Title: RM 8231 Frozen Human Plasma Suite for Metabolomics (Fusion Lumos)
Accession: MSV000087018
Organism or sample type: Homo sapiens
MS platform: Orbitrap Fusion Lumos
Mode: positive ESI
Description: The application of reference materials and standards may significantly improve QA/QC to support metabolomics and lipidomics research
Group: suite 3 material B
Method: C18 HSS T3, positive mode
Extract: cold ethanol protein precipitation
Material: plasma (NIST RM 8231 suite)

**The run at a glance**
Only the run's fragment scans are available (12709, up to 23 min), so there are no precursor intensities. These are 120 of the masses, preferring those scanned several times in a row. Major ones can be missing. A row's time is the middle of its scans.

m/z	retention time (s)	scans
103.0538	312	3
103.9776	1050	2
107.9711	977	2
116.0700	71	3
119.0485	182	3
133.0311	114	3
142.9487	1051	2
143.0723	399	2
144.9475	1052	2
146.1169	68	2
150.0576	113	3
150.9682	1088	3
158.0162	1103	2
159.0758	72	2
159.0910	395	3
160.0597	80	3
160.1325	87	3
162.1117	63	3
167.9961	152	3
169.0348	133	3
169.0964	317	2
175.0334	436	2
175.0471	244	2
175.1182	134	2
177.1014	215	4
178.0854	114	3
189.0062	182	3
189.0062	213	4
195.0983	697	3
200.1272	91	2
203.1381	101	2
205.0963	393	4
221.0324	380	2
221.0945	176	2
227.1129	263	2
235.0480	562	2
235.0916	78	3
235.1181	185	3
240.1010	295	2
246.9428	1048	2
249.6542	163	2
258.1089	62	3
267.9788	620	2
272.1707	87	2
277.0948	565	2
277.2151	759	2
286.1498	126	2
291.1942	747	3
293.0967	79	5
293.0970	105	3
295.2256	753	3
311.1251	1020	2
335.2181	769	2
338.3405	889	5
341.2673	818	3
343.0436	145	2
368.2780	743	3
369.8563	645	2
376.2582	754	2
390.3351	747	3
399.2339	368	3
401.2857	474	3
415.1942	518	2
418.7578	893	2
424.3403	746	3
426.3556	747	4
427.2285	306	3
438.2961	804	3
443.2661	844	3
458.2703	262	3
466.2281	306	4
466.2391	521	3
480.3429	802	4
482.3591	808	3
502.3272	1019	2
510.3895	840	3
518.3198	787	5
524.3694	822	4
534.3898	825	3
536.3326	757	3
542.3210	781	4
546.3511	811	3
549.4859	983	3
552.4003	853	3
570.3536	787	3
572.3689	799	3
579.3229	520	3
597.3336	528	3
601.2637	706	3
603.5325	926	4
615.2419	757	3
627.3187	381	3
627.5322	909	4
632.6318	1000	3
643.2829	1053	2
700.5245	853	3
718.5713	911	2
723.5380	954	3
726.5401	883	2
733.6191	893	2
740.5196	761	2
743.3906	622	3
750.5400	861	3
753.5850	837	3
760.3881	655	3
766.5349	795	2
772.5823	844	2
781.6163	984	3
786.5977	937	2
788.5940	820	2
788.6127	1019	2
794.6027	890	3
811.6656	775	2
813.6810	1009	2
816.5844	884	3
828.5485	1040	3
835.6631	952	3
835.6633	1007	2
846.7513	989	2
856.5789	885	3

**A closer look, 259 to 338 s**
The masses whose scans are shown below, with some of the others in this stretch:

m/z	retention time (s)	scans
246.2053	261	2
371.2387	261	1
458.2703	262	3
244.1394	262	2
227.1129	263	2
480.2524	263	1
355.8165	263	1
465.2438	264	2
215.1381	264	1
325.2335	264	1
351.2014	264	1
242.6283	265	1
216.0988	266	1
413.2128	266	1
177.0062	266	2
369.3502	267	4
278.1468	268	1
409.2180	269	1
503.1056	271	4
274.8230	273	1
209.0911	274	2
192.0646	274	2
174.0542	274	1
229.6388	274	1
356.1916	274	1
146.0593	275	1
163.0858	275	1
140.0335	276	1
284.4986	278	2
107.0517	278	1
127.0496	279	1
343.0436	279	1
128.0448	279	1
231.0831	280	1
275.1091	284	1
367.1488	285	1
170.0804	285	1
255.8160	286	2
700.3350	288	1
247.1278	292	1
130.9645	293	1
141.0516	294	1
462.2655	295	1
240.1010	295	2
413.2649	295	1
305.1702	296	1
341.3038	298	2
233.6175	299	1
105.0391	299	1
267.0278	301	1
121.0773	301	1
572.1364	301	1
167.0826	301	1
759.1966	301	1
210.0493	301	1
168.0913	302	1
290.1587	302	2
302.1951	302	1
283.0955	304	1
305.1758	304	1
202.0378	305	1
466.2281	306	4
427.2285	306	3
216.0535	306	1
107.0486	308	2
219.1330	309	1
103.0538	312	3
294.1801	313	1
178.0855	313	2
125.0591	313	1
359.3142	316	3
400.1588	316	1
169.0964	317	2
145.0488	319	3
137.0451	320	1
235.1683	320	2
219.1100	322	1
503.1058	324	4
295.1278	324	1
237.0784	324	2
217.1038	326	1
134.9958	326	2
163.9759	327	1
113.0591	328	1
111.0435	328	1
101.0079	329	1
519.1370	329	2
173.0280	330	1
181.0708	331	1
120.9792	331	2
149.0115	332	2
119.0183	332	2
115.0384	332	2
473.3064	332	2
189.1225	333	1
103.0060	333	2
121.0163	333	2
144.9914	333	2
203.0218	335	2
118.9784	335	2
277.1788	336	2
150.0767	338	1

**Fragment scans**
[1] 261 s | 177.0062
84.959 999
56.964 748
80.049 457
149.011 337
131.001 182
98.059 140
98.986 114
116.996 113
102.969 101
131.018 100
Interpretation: Reads as calcium adduct ion (CaC4H9O5+). Confidence 0.90.

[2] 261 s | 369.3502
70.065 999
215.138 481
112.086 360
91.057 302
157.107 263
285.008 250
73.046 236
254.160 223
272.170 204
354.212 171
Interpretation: Small ions: 157.107 C6H13N4O+, 112.086 C5H10N3+, 70.065 C4H8N+. Commonly read as 70.065 (proline immonium), though other structures fit. No confident formula. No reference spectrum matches.

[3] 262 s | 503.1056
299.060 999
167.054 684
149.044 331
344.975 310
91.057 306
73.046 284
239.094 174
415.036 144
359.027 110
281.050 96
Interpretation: Likely siloxane background ion. Confidence 0.95.

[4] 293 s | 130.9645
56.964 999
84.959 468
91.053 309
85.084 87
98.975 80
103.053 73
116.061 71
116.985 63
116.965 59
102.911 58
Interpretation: Reads as calcium adduct ion (CaC2H3O4+). Confidence 0.85.

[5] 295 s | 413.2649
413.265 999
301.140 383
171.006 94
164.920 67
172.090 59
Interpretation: [M+Na]+ of C24H38O4; a weak lead is Diisooctyl phthalate, CC(C)CCCCCOC(=O)c1ccccc1C(=O)OCCCCCC(C)C or something close to it. Confidence 0.52. Likely class: Benzene and substituted derivatives.
Fragment ions:
  301.140 = C16H22NaO4+ (C8H16 lost)
  413.265 = precursor

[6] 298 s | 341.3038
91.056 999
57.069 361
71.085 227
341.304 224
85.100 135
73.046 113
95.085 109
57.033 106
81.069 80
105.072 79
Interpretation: Composition C21H41O3+; not identified further.

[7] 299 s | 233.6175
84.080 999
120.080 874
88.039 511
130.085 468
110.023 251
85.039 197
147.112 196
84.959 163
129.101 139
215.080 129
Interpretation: No confident formula. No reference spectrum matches.

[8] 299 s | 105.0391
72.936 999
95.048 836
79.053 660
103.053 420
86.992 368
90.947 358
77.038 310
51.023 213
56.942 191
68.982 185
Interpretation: No confident formula. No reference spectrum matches.

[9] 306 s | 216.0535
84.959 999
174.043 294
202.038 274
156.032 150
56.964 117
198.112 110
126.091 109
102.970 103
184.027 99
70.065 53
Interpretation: Reads as calcium adduct ion (CaC7H14NO4+). Confidence 0.63.

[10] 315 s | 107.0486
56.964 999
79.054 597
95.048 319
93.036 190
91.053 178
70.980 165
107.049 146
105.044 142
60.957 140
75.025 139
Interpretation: Composition C7H7O+; not identified further. Possibly formed in the source. Much of the strong signal is not assigned to this ion.

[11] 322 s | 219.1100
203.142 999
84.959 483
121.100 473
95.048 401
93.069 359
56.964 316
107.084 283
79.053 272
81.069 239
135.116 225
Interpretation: Small ions: 121.100 C9H13+, 107.084 C8H11+, 95.048 C6H7O+, 93.069 C7H9+, 81.069 C6H9+, 79.053 C6H7+. No confident formula. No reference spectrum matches.

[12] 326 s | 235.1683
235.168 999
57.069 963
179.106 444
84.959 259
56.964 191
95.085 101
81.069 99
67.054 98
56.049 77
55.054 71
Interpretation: [M+H]+ of C15H22O2; a weak lead is 3,5-Ditert-butyl-4-hydroxybenzaldehyde, CC(C)(C)c1cc(C=O)cc(C(C)(C)C)c1O or something close to it. Confidence 0.53.
Ranked candidates for C15H22O2 [M+H]+:
  0.36 3,5-Ditert-butyl-4-hydroxybenzaldehyde, CC(C)(C)c1cc(C=O)cc(C(C)(C)C)c1O
  0.12 3,5-Di-tert-butylsalicylaldehyde, CC(C)(C)c1cc(C=O)c(O)c(C(C)(C)C)c1
  0.52 something else
Fragment ions:
  55.054 = C4H7+ (C11H16O2 lost)
  57.069 = C4H9+ (C11H14O2 lost)
  67.054 = C5H7+ (C10H16O2 lost)
  81.069 = C6H9+ (C9H14O2 lost)
  95.085 = C7H11+ (C8H12O2 lost)
  179.106 = C11H15O2+ (C4H8 lost)
  235.168 = precursor

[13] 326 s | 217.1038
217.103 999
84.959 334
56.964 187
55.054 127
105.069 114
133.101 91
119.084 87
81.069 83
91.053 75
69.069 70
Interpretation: Small ions: 133.101 C10H13+, 119.084 C9H11+, 105.069 C8H9+, 91.053 C7H7+, 81.069 C6H9+, 55.054 C4H7+. Commonly read as 91.053 (benzyl or tropylium), though other structures fit. No confident formula. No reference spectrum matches.

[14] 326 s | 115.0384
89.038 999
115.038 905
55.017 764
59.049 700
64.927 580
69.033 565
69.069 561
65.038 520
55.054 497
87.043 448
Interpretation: Precursor loses CO to 87.043, CH2O2 to 69.033, C2H4O2 to 55.017. Small ions: 87.043 C4H7O2+, 69.033 C4H5O+, 65.038 C5H5+, 59.049 C3H7O+, 55.054 C4H7+, 55.017 C3H3O+. No confident formula. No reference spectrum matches.

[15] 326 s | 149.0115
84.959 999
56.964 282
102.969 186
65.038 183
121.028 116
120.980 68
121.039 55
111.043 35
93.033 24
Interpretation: Precursor loses C2H6O to 102.969. No confident formula. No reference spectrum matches.

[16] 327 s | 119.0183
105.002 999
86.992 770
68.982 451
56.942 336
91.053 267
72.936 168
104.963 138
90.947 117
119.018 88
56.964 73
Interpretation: Reads as magnesium adduct ion (MgC2H7O4+). Confidence 0.87.

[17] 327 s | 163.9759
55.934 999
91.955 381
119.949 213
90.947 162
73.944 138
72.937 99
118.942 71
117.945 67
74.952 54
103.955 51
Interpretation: Likely inorganic or metal-containing ion. Confidence 0.80.

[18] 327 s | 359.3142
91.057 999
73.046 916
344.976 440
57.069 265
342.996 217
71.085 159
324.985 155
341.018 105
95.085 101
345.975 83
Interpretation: Composition C21H43O4+; not identified further. Much of the strong signal is not assigned to this ion.

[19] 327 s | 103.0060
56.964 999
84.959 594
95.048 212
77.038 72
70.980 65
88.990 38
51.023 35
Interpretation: Likely inorganic or metal-containing ion. Confidence 0.80.

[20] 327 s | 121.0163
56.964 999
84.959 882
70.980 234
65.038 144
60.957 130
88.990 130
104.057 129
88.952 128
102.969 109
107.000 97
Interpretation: Reads as calcium adduct ion (CaC2H9O3+). Confidence 0.84.

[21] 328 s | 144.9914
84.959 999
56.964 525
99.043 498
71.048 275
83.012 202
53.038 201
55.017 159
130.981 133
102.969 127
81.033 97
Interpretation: Small ions: 83.012 C4H3O2+. No confident formula. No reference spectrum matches.

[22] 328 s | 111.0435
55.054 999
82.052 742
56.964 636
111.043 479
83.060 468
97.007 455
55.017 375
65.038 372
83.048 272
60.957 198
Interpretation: Ion C6H7O2+, likely [M+H]+ of C6H6O2; structure open.

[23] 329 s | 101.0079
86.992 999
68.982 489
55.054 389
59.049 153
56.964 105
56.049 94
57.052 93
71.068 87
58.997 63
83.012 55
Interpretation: Reads as magnesium adduct ion (MgC2H5O3+). Confidence 0.97.

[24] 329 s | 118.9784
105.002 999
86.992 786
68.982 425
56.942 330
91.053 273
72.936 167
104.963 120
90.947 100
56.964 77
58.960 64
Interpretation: Reads as iron adduct ion (FeC2H7O2+). Confidence 0.97.

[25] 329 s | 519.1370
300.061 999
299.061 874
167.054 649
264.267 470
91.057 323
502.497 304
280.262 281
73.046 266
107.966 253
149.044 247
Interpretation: Likely siloxane background ion. A better scan would help confirm this. Confidence 0.93.

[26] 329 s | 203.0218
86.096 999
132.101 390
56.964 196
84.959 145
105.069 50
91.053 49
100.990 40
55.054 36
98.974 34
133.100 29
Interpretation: Reads as calcium adduct ion (CaC6H11O5+). A better scan would help confirm this. Confidence 0.76.

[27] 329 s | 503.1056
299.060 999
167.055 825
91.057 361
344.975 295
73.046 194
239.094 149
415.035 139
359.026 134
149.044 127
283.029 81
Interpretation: Likely siloxane background ion. Confidence 0.95.

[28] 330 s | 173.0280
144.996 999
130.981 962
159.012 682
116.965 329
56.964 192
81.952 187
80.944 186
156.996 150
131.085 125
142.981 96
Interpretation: Likely inorganic or metal-containing ion. A better scan would help confirm this. Confidence 0.78.

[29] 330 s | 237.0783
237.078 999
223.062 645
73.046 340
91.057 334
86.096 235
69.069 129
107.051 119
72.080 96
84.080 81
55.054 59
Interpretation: Likely siloxane background ion. A better scan would help confirm this. Confidence 0.93.

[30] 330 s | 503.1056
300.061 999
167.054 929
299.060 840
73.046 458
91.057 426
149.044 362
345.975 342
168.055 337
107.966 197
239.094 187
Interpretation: Likely siloxane background ion. Confidence 0.95.

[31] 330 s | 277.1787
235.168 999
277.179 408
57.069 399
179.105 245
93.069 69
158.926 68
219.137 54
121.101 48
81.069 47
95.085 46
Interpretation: Ion C17H25O3+, likely [M+H]+ of C17H24O3; structure open. Confidence 0.79.
Ranked candidates for C17H24O3 [M+H]+:
  0.28 (2,6-ditert-butyl-4-formylphenyl) acetate, CC(=O)Oc1c(C(C)(C)C)cc(C=O)cc1C(C)(C)C
  0.05 (2,4-ditert-butyl-6-formylphenyl) acetate, CC(=O)Oc1c(C=O)cc(C(C)(C)C)cc1C(C)(C)C
  0.03 (3,6-ditert-butyl-2-formylphenyl) acetate, CC(=O)Oc1c(C(C)(C)C)ccc(C(C)(C)C)c1C=O
  0.03 CC(=O)OC=C1C=C(C(C)(C)C)C(=O)C(C(C)(C)C)=C1
  0.61 something else
Fragment ions:
  57.069 = C4H9+
  81.069 = C6H9+ (C11H16O3 lost)
  93.069 = C7H9+ (C10H16O3 lost)
  95.085 = C7H11+ (C10H14O3 lost)
  121.101 = C9H13+ (C8H12O3 lost)
  179.105 = C11H15O2+ (C6H10O lost)
  235.168 = C15H23O2+ (C2H2O lost)
  277.179 = precursor

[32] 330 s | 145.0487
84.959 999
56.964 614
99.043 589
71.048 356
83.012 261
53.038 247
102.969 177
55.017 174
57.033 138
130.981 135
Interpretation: Composition C6H9O4+; not identified further. Confidence 0.99.
Fragment ions:
  53.038 = C4H5+ (C2H4O4 lost)
  55.017 = C3H3O+ (C3H6O3 lost)
  57.033 = C3H5O+ (C3H4O3 lost)
  71.048 = C4H7O+ (C2H2O3 lost)
  83.012 = C4H3O2+ (C2H6O2 lost)
  99.043 = C5H7O2+ (CH2O2 lost)

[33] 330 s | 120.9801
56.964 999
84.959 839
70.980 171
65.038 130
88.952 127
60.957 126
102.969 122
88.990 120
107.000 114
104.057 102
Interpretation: Reads as calcium adduct ion (CaCH5O4+). Confidence 0.56.

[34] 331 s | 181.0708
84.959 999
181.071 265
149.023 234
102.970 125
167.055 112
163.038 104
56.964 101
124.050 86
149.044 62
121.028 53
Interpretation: Ion formula probably C7H9N4O2+. A better scan would help confirm this. Much of the strong signal is not assigned to this ion.

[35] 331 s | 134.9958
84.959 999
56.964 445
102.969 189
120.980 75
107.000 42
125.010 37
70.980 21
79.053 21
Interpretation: Reads as calcium adduct ion (CaC2H7O4+). Confidence 0.78.

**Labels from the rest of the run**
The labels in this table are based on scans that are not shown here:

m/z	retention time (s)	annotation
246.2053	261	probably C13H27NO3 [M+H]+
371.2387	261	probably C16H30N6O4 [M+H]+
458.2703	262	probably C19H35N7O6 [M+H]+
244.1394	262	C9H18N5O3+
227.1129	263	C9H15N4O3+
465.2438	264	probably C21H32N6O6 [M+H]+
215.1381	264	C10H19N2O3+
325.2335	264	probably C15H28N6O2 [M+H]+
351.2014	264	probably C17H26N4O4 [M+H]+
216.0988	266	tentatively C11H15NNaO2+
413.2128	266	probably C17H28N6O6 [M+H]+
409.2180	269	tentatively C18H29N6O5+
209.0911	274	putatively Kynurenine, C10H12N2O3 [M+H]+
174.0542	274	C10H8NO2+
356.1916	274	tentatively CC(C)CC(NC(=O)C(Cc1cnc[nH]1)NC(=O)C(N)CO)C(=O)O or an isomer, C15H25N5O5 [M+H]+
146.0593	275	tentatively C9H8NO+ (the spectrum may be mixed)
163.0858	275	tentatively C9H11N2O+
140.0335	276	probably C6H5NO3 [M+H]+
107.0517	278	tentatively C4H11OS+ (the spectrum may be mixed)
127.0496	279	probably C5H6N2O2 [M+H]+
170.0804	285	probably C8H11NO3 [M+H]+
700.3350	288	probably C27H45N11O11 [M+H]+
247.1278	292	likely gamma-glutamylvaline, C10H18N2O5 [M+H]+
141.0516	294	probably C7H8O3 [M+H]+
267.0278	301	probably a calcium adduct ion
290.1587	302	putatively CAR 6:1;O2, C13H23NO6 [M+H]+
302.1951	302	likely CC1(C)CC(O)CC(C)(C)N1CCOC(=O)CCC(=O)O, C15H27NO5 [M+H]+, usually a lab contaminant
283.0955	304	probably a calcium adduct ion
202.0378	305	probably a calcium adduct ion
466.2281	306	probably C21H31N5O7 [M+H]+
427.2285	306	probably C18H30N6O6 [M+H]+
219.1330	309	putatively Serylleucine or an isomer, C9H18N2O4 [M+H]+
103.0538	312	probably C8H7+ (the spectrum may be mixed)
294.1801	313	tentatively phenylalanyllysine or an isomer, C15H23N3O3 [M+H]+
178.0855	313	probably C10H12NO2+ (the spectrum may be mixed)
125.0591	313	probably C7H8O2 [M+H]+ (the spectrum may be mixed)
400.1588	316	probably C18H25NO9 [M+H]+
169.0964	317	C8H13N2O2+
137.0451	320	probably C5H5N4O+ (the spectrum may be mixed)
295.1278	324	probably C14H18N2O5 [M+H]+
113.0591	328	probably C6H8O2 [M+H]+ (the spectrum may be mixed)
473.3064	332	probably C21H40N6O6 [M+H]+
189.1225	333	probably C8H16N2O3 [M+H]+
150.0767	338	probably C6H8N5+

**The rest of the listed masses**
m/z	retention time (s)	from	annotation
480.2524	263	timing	probably [M+Na]+ of the molecule that gives 458.2703 (C19H35N7O6)
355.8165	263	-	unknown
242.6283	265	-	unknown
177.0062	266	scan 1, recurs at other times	probably a calcium adduct ion (perhaps background, or a peak's tail)
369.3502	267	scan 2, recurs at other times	unknown (perhaps background, or a peak's tail)
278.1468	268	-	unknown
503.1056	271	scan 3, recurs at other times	probably a siloxane background ion (perhaps background, or a peak's tail)
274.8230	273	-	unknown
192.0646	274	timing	probably [M+H-NH3]+ of the molecule that gives 209.0911 (putatively Kynurenine)
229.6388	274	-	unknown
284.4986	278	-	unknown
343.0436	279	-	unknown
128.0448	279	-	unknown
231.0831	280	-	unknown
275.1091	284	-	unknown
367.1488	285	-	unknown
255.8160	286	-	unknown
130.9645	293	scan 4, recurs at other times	probably a calcium adduct ion (perhaps background, or a peak's tail)
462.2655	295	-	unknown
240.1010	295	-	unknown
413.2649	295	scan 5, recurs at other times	tentatively Diisooctyl phthalate or an isomer, C24H38O4 [M+Na]+, usually a lab contaminant (perhaps background, or a peak's tail)
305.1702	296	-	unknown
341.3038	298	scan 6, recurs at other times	probably C21H41O3+ (perhaps background, or a peak's tail)
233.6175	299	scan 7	unknown
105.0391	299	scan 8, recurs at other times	unknown (perhaps background, or a peak's tail)
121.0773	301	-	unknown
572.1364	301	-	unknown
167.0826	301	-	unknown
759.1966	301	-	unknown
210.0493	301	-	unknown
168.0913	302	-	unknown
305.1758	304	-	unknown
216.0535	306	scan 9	probably a calcium adduct ion
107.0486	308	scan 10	probably C7H7O+ (the spectrum may be mixed)
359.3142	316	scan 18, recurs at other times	probably C21H43O4+ (the spectrum may be mixed) (perhaps background, or a peak's tail)
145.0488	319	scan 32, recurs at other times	C6H9O4+ (perhaps background, or a peak's tail)
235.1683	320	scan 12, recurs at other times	tentatively 3,5-Ditert-butyl-4-hydroxybenzaldehyde or an isomer, C15H22O2 [M+H]+, usually a lab contaminant (perhaps background, or a peak's tail)
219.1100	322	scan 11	unknown
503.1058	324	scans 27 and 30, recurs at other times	probably a siloxane background ion (perhaps background, or a peak's tail)
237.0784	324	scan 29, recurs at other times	probably a siloxane background ion (perhaps background, or a peak's tail)
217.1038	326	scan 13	unknown
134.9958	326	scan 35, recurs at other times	probably a calcium adduct ion (perhaps background, or a peak's tail)
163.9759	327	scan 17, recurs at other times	probably an inorganic or metal-containing ion (perhaps background, or a peak's tail)
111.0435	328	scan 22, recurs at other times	probably C6H6O2 [M+H]+ (perhaps background, or a peak's tail)
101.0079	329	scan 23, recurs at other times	probably a magnesium adduct ion (perhaps background, or a peak's tail)
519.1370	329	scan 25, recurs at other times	probably a siloxane background ion (perhaps background, or a peak's tail)
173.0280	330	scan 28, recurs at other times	probably an inorganic or metal-containing ion (perhaps background, or a peak's tail)
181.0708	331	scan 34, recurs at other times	tentatively C7H9N4O2+ (the spectrum may be mixed) (perhaps background, or a peak's tail)
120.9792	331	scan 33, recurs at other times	probably a calcium adduct ion (perhaps background, or a peak's tail)
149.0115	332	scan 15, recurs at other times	unknown (perhaps background, or a peak's tail)
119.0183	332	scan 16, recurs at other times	probably a magnesium adduct ion (perhaps background, or a peak's tail)
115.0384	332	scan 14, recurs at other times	unknown (perhaps background, or a peak's tail)
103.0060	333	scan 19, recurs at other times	probably an inorganic or metal-containing ion (perhaps background, or a peak's tail)
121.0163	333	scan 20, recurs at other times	probably a calcium adduct ion (perhaps background, or a peak's tail)
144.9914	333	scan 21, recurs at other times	unknown (perhaps background, or a peak's tail)
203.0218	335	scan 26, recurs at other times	probably a calcium adduct ion (perhaps background, or a peak's tail)
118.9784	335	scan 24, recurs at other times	probably an iron adduct ion (perhaps background, or a peak's tail)
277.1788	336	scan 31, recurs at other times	probably C17H24O3 [M+H]+ (perhaps background, or a peak's tail)

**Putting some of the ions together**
- At 262 s, 2 masses probably come from one molecule, C19H35N7O6: 458.2703 [M+H]+ and 480.2524 [M+Na]+.
- At 274 s, 2 masses probably come from one molecule, putatively Kynurenine (C10H12N2O3): 209.0911 [M+H]+ and 192.0646 [M+H-NH3]+.